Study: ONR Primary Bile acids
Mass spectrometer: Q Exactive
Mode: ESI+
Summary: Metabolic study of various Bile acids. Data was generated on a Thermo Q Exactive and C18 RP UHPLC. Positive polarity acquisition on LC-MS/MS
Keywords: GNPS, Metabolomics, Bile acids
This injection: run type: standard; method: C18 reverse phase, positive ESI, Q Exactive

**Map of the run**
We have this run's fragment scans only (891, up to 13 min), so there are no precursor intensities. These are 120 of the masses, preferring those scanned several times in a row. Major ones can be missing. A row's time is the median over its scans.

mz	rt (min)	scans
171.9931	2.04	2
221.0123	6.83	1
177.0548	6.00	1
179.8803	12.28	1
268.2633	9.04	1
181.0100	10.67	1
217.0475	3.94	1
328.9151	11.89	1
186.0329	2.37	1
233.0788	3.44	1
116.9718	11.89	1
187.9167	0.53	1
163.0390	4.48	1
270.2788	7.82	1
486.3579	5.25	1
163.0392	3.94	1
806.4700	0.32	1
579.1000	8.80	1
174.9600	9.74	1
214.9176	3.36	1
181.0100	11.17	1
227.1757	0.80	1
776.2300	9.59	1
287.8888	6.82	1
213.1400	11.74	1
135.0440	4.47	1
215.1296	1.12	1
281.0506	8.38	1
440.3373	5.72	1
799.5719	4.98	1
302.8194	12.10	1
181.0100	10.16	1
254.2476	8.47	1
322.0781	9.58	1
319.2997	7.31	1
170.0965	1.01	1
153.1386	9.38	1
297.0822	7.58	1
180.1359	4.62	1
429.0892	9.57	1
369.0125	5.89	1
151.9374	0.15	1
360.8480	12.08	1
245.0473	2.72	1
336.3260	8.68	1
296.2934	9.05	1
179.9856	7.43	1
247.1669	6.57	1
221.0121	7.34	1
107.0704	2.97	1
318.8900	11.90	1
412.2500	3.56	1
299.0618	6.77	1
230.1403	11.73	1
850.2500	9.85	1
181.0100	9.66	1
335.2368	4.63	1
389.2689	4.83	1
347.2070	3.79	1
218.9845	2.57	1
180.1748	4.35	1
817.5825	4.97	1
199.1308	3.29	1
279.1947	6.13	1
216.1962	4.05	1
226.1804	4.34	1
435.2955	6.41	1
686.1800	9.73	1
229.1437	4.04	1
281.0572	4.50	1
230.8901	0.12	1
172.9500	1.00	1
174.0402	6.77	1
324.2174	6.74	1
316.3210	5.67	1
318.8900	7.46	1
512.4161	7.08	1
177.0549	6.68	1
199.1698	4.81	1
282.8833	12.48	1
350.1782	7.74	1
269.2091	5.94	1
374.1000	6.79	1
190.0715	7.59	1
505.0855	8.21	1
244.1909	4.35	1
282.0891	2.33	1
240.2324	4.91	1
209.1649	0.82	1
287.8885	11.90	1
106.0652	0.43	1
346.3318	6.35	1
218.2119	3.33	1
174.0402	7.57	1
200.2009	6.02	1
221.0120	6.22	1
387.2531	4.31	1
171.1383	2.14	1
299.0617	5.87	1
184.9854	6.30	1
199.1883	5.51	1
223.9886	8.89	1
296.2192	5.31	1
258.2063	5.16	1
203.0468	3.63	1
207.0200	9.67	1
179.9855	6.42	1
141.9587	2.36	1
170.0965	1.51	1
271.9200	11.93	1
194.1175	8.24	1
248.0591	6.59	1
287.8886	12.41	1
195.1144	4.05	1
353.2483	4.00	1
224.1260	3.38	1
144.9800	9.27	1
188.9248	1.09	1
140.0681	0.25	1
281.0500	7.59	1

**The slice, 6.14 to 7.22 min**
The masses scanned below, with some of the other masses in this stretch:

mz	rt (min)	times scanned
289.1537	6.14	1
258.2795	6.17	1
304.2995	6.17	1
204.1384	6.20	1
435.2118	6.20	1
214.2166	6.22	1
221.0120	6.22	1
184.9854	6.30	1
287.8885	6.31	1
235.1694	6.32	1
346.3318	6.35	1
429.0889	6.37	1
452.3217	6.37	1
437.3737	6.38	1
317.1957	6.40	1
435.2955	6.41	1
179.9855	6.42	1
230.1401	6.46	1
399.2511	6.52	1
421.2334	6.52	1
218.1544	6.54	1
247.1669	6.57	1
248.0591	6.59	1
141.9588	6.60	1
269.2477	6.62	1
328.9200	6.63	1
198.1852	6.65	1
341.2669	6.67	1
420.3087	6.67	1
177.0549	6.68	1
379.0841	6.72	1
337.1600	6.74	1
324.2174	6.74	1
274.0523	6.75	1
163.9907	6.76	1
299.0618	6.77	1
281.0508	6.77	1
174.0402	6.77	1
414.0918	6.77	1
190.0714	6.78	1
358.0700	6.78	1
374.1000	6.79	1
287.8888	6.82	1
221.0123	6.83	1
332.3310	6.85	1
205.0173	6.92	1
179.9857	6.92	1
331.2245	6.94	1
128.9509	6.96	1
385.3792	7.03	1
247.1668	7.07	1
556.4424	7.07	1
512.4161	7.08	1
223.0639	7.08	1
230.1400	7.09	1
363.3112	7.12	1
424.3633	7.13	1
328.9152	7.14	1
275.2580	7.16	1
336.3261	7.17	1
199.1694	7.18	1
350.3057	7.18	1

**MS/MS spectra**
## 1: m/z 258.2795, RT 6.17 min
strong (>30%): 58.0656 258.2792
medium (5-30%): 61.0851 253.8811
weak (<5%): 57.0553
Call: Ion formula C16H36NO+; adduct and structure open.
Peak formulas, by exact mass: 258.2792 C16H36NO+ (precursor) | 58.0656 C3H8N+

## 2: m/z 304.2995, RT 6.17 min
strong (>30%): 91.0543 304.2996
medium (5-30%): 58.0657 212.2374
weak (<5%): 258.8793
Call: Benzododecinium, CCCCCCCCCCCC[N+](C)(C)Cc1ccccc1 or a close isomer (C21H38N, [M]+). Class: Benzene and substituted derivatives.
Peak formulas, by exact mass: 304.2996 C21H38N+ (precursor) | 212.2374 C14H30N+ loss of C7H8 | 91.0543 C7H7+ | 58.0657 C3H8N+

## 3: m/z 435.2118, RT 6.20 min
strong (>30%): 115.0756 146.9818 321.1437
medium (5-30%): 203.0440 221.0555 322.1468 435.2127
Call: Ion C18H37NaO8P+, likely [M+Na]+ of C18H37O8P; structure open. Class: Organic phosphoric acids and derivatives.
Peak formulas, by exact mass: 435.2127 C18H37NaO8P+ (precursor) | 321.1437 C12H27NaO6P+ loss of C6H10O2 | 221.0555 C6H15NaO5P+ | 203.0440 C6H13NaO4P+ | 146.9818 C2H5NaO4P+ | 115.0756 C6H11O2+
Ranked candidates for C18H37O8P [M+Na]+: bis(2-butoxyethyl) 2-(4-oxobutoxy)ethyl phosphate, CCCCOCCOP(=O)(OCCOCCCC)OCCOCCCC=O (0.11) | CCCCOCCOP(=O)(OCCOCCCC)OCCOC(=O)CCC (in silico) (0.08) | CCCCOCCOP(=O)(OCCOCCCC)OCCOC(=O)C(C)C (in silico) (0.03) | not listed (0.78)

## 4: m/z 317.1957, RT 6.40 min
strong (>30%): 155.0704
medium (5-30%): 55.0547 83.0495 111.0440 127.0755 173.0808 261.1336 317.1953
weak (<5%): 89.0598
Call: Ion formula probably C16H29O6+.
Peak formulas, by exact mass: 317.1953 C16H29O6+ (precursor) | 261.1336 C12H21O6+ loss of C4H8 | 173.0808 C8H13O4+ loss of C8H16O2 | 155.0704 C8H11O3+ loss of C8H18O3 | 127.0755 C7H11O2+ loss of C9H18O4 | 111.0440 C6H7O2+ | 89.0598 C4H9O2+ | 83.0495 C5H7O+ | 55.0547 C4H7+

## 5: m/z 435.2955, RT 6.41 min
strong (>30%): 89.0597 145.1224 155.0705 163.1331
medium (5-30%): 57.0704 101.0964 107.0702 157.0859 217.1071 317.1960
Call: Level 2: Bis[2-(2-butoxyethoxy)ethyl] hexandioate | C22H42O8 | [M+H]+ | CCCCOCCOCCOC(=O)CCCCC(=O)OCCOCCOCCCC.
Peak formulas, by exact mass: 317.1960 C16H29O6+ loss of C6H14O2 | 217.1071 C10H17O5+ | 163.1331 C8H19O3+ | 157.0859 C8H13O3+ | 155.0705 C8H11O3+ | 145.1224 C8H17O2+ | 107.0702 C4H11O3+ | 101.0964 C6H13O+ | 89.0597 C4H9O2+ | 57.0704 C4H9+

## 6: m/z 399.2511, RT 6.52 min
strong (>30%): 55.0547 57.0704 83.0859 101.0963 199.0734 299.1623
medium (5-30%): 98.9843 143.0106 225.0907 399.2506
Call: [M+H]+ of C18H39O7P: Tri(butoxyethyl)phosphate, CCCCOCCOP(=O)(OCCOCCCC)OCCOCCCC. Class: Organic phosphoric acids and derivatives.
Peak formulas, by exact mass: 399.2506 C18H40O7P+ (precursor) | 299.1623 C12H28O6P+ loss of C6H12O | 199.0734 C6H16O5P+ | 143.0106 C2H8O5P+ | 101.0963 C6H13O+ | 98.9843 H4O4P+ | 83.0859 C6H11+ | 57.0704 C4H9+ | 55.0547 C4H7+
Ranked candidates for C18H39O7P [M+H]+: Tri(butoxyethyl)phosphate, CCCCOCCOP(=O)(OCCOCCCC)OCCOCCCC (0.97) | not listed (0.03)

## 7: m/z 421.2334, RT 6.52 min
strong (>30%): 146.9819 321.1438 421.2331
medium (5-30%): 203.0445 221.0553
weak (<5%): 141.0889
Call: Comes out with scan 6, and the two masses fit one molecule, C18H39O7P, as [M+H]+ there and [M+Na]+ here. The ion is then C18H39NaO7P+.
Peak formulas, by exact mass: 421.2331 C18H39NaO7P+ (precursor) | 321.1438 C12H27NaO6P+ loss of C6H12O | 221.0553 C6H15NaO5P+ | 203.0445 C6H13NaO4P+ | 146.9819 C2H5NaO4P+ | 141.0889 C6H14NaO2+
Ranked candidates for C18H39O7P [M+Na]+: Tri(butoxyethyl)phosphate, CCCCOCCOP(=O)(OCCOCCCC)OCCOCCCC (0.17) | not listed (0.83)

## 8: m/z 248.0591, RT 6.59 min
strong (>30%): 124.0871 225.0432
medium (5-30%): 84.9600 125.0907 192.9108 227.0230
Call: Likely siloxane background ion.

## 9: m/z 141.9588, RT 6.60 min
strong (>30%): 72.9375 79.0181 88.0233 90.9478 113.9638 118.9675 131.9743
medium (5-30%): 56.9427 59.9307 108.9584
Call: Likely inorganic or metal-containing ion.

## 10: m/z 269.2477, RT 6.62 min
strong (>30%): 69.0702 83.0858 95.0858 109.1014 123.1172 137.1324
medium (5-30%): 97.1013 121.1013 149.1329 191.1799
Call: Ion C17H33O2+, likely [M+H]+ of C17H32O2; structure open.
Peak formulas, by exact mass: 191.1799 C14H23+ | 137.1324 C10H17+ loss of C7H16O2 | 123.1172 C9H15+ loss of C8H18O2 | 121.1013 C9H13+ | 109.1014 C8H13+ loss of C9H20O2 | 97.1013 C7H13+ loss of C10H20O2 | 95.0858 C7H11+ loss of C10H22O2 | 83.0858 C6H11+ loss of C11H22O2 | 69.0702 C5H9+
Ranked candidates for C17H32O2 [M+H]+: CC(O)CC1C(C)(O)CCC2C(C)(C)CCCC21C (0.16) | not listed (0.84)

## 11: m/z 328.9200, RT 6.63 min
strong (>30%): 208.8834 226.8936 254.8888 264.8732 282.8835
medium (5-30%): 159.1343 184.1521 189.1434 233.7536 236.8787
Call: Likely inorganic or metal-containing ion.

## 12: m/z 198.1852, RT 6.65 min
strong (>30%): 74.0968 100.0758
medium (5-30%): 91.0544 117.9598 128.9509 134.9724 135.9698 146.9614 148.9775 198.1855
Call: Ion C12H24NO+, likely [M+H]+ of C12H23NO; structure open.
Peak formulas, by exact mass: 198.1855 C12H24NO+ (precursor) | 100.0758 C5H10NO+ loss of C7H14 | 91.0544 C7H7+ | 74.0968 C4H12N+ loss of C8H12O

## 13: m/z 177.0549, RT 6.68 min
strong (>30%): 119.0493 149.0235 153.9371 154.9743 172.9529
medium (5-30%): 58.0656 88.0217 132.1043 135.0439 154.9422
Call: Ion C10H9O3+, likely [M+H]+ of C10H8O3; structure open. Much of the strong signal is not assigned to this ion.

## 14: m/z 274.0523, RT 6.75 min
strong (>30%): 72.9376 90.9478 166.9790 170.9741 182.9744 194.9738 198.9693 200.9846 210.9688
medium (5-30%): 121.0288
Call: Likely inorganic or metal-containing ion.

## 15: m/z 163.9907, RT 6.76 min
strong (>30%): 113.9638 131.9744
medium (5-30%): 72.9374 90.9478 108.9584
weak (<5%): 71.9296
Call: Likely inorganic or metal-containing ion.

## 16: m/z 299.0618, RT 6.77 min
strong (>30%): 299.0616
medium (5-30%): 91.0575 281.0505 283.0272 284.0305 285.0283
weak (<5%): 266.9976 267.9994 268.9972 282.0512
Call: Likely metal adduct ion.

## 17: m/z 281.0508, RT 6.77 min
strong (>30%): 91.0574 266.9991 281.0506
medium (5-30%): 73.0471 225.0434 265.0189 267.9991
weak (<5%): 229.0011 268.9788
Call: Likely siloxane background ion.

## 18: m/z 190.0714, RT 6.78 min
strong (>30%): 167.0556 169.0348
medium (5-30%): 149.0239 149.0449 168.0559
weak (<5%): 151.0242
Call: Likely siloxane background ion.

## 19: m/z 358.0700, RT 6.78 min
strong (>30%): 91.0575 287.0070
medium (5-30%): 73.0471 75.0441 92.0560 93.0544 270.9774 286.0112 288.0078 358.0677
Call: No annotation.

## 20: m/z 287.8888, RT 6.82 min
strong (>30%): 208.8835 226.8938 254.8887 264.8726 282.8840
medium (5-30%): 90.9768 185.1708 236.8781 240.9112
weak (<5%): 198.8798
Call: Likely inorganic or metal-containing ion.

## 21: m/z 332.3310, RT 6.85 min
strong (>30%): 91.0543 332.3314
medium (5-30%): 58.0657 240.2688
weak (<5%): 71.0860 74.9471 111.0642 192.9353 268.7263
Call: Benzyl-dimethyl-tetradecylammonium, CCCCCCCCCCCCCC[N+](C)(C)Cc1ccccc1 or a close isomer (C23H42N, [M]+). Class: Benzene and substituted derivatives.
Peak formulas, by exact mass: 332.3314 C23H42N+ (precursor) | 240.2688 C16H34N+ loss of C7H8 | 91.0543 C7H7+ | 71.0860 C5H11+ | 58.0657 C3H8N+

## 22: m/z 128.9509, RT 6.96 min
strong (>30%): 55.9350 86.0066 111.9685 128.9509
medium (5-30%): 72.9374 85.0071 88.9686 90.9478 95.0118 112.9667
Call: Likely inorganic or metal-containing ion. This scan alone may not settle the call.

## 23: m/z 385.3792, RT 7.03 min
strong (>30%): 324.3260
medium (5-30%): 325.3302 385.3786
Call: Ion C23H49N2O2+, likely [M+H]+ of C23H48N2O2; structure open.
Peak formulas, by exact mass: 385.3786 C23H49N2O2+ (precursor) | 324.3260 C21H42NO+ loss of C2H7NO
Ranked candidates for C23H48N2O2 [M+H]+: N,N-dimethyl-3-(octadecanoylamino)propan-1-amine oxide, CCCCCCCCCCCCCCCCCC(=O)NCCC[N+](C)(C)[O-] (0.21) | not listed (0.79)

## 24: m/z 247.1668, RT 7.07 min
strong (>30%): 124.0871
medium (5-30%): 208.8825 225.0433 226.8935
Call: Ion formula probably C12H19N6+. The call may need more than this one scan.
Peak formulas, by exact mass: 124.0871 C6H10N3+ loss of C6H9N3

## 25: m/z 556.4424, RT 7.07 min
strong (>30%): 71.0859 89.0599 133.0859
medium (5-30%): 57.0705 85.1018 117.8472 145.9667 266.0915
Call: Likely Octaethylene glycol monododecyl ether, CCCCCCCCCCCCOCCOCCOCCOCCOCCOCCOCCOCCO or a close isomer (C28H58O9, [M+NH4]+). Class: Organooxygen compounds.
Peak formulas, by exact mass: 133.0859 C6H13O3+ | 89.0599 C4H9O2+ | 85.1018 C6H13+ | 71.0859 C5H11+ | 57.0705 C4H9+

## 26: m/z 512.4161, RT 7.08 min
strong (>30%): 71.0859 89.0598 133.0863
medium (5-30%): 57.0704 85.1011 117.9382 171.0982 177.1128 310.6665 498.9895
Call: Tentatively Dodecylheptaglycol, CCCCCCCCCCCCOCCOCCOCCOCCOCCOCCOCCO or a related isomer (C26H54O8, [M+NH4]+). Class: Organooxygen compounds.
Peak formulas, by exact mass: 177.1128 C8H17O4+ | 133.0863 C6H13O3+ | 89.0598 C4H9O2+ | 85.1011 C6H13+ | 71.0859 C5H11+ | 57.0704 C4H9+

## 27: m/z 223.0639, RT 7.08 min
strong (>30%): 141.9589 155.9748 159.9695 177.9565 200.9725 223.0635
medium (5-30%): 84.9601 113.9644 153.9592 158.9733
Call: Likely inorganic or metal-containing ion.

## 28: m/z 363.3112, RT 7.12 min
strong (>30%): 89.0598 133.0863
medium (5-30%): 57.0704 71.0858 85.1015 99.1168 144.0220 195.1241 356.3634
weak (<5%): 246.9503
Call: C20H42O5, [M+H]+: 3,6,9,12-Tetraoxatetracosan-1-ol or an isomer (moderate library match). CCCCCCCCCCCCOCCOCCOCCOCCO Chain, branch and double-bond positions are not determined.
Peak formulas, by exact mass: 99.1168 C7H15+ | 85.1015 C6H13+ | 71.0858 C5H11+ | 57.0704 C4H9+

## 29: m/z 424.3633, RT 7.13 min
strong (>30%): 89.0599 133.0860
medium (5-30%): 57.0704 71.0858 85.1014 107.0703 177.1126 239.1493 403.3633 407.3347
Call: Tentatively Laureth-5, CCCCCCCCCCCCOCCOCCOCCOCCOCCO or a related isomer (C22H46O6, [M+NH4]+). Class: Organooxygen compounds.
Peak formulas, by exact mass: 239.1493 C10H23O6+ loss of C12H27N | 107.0703 C4H11O3+ | 85.1014 C6H13+ | 71.0858 C5H11+ | 57.0704 C4H9+

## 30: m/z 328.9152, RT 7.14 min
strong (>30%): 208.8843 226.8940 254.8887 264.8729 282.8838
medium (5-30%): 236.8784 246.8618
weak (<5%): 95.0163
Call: Likely inorganic or metal-containing ion.

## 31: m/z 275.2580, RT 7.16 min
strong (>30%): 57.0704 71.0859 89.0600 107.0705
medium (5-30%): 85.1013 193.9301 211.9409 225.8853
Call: Likely 2-(2-dodecoxyethoxy)ethanol, CCCCCCCCCCCCOCCOCCO or a close isomer (C16H34O3, [M+H]+). Class: Organooxygen compounds.
Peak formulas, by exact mass: 107.0705 C4H11O3+ loss of C12H24 | 85.1013 C6H13+ loss of C10H22O3 | 71.0859 C5H11+ | 57.0704 C4H9+

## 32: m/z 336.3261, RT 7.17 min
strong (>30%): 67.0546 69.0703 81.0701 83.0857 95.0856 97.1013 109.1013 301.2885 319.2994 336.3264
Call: Ion C22H42NO+, likely [M+H]+ of C22H41NO; structure open.
Peak formulas, by exact mass: 336.3264 C22H42NO+ (precursor) | 319.2994 C22H39O+ loss of NH3 | 301.2885 C22H37+ loss of H2O + NH3 | 109.1013 C8H13+ | 97.1013 C7H13+ | 95.0856 C7H11+ | 83.0857 C6H11+ | 81.0701 C6H9+ | 69.0703 C5H9+ | 67.0546 C5H7+

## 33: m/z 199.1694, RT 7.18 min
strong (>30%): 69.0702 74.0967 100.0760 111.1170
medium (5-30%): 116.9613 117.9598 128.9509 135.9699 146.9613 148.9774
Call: Ion formula probably C12H23O2+. The call may need more than this one scan. Much of the strong signal is not assigned to this ion.

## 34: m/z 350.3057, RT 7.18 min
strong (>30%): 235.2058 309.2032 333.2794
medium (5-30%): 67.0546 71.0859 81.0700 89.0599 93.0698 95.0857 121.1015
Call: Ion formula C22H40NO2+; adduct and structure open.
Peak formulas, by exact mass: 333.2794 C22H37O2+ loss of NH3 | 235.2058 C16H27O+ loss of C6H13NO | 121.1015 C9H13+ | 95.0857 C7H11+ | 93.0698 C7H9+ | 81.0700 C6H9+ | 71.0859 C5H11+ | 67.0546 C5H7+

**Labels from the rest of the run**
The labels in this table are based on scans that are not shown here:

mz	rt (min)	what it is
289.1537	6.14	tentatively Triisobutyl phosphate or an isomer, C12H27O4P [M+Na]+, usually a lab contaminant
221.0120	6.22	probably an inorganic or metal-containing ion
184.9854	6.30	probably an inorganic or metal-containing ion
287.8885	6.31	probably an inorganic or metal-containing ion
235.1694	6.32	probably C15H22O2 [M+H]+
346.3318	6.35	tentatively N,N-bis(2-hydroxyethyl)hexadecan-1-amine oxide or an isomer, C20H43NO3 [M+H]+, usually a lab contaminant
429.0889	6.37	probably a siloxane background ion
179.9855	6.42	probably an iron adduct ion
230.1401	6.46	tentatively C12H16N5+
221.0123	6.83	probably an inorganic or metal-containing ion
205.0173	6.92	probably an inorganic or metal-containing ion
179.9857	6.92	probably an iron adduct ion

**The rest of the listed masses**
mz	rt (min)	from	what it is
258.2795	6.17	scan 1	C16H36NO+
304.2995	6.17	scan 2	Benzododecinium or an isomer, C21H38N [M]+, usually a lab contaminant
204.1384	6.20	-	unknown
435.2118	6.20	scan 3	probably C18H37O8P [M+Na]+
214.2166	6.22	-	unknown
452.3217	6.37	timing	probably [M+NH4]+ of the molecule that gives 435.2955 (putatively Bis[2-(2-butoxyethoxy)ethyl] hexandioate), usually a lab contaminant
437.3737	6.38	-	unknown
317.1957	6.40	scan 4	tentatively C16H29O6+
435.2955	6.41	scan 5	putatively Bis[2-(2-butoxyethoxy)ethyl] hexandioate, C22H42O8 [M+H]+, usually a lab contaminant
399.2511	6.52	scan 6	Tri(butoxyethyl)phosphate, C18H39O7P [M+H]+, usually a lab contaminant
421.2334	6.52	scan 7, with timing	probably [M+Na]+ of the molecule that gives 399.2511 (Tri(butoxyethyl)phosphate), usually a lab contaminant
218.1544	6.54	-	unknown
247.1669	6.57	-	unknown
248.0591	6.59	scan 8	probably a siloxane background ion
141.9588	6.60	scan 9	probably an inorganic or metal-containing ion
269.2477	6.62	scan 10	probably C17H32O2 [M+H]+
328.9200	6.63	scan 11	probably an inorganic or metal-containing ion
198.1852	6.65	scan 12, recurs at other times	probably C12H23NO [M+H]+ (perhaps background, or a peak's tail)
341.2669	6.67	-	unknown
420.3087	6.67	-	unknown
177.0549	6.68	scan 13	probably C10H8O3 [M+H]+ (the spectrum may be mixed)
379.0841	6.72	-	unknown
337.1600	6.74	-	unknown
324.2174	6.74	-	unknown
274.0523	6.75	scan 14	probably an inorganic or metal-containing ion
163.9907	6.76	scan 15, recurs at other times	probably an inorganic or metal-containing ion (perhaps background, or a peak's tail)
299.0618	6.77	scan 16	probably a metal adduct ion
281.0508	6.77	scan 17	probably a siloxane background ion
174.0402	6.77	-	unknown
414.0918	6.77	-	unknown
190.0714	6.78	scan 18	probably a siloxane background ion
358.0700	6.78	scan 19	unknown
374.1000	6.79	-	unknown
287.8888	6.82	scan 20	probably an inorganic or metal-containing ion
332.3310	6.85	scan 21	Benzyl-dimethyl-tetradecylammonium or an isomer, C23H42N [M]+, usually a lab contaminant
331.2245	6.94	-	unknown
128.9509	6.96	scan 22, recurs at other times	probably an inorganic or metal-containing ion (perhaps background, or a peak's tail)
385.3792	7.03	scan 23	probably C23H48N2O2 [M+H]+
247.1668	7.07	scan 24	tentatively C12H19N6+
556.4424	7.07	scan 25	likely Octaethylene glycol monododecyl ether or an isomer, C28H58O9 [M+NH4]+, usually a lab contaminant
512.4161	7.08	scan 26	tentatively Dodecylheptaglycol or an isomer, C26H54O8 [M+NH4]+, usually a lab contaminant
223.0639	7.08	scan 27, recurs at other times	probably an inorganic or metal-containing ion (perhaps background, or a peak's tail)
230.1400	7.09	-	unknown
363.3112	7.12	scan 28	tentatively 3,6,9,12-Tetraoxatetracosan-1-ol or an isomer, C20H42O5 [M+H]+, usually a lab contaminant
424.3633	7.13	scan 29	tentatively Laureth-5 or an isomer, C22H46O6 [M+NH4]+, usually a lab contaminant
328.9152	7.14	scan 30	probably an inorganic or metal-containing ion
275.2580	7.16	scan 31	likely 2-(2-dodecoxyethoxy)ethanol or an isomer, C16H34O3 [M+H]+, usually a lab contaminant
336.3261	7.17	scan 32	probably C22H41NO [M+H]+
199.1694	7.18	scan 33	tentatively C12H23O2+ (the spectrum may be mixed)
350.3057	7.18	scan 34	C22H40NO2+

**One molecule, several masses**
- At 6.41 min, 2 masses probably come from one molecule, putatively Bis[2-(2-butoxyethoxy)ethyl] hexandioate (C22H42O8), usually a lab contaminant: 435.2955 [M+H]+ and 452.3217 [M+NH4]+.
- At 6.52 min, 2 masses probably come from one molecule, Tri(butoxyethyl)phosphate (C18H39O7P), usually a lab contaminant: 399.2511 [M+H]+ and 421.2334 [M+Na]+.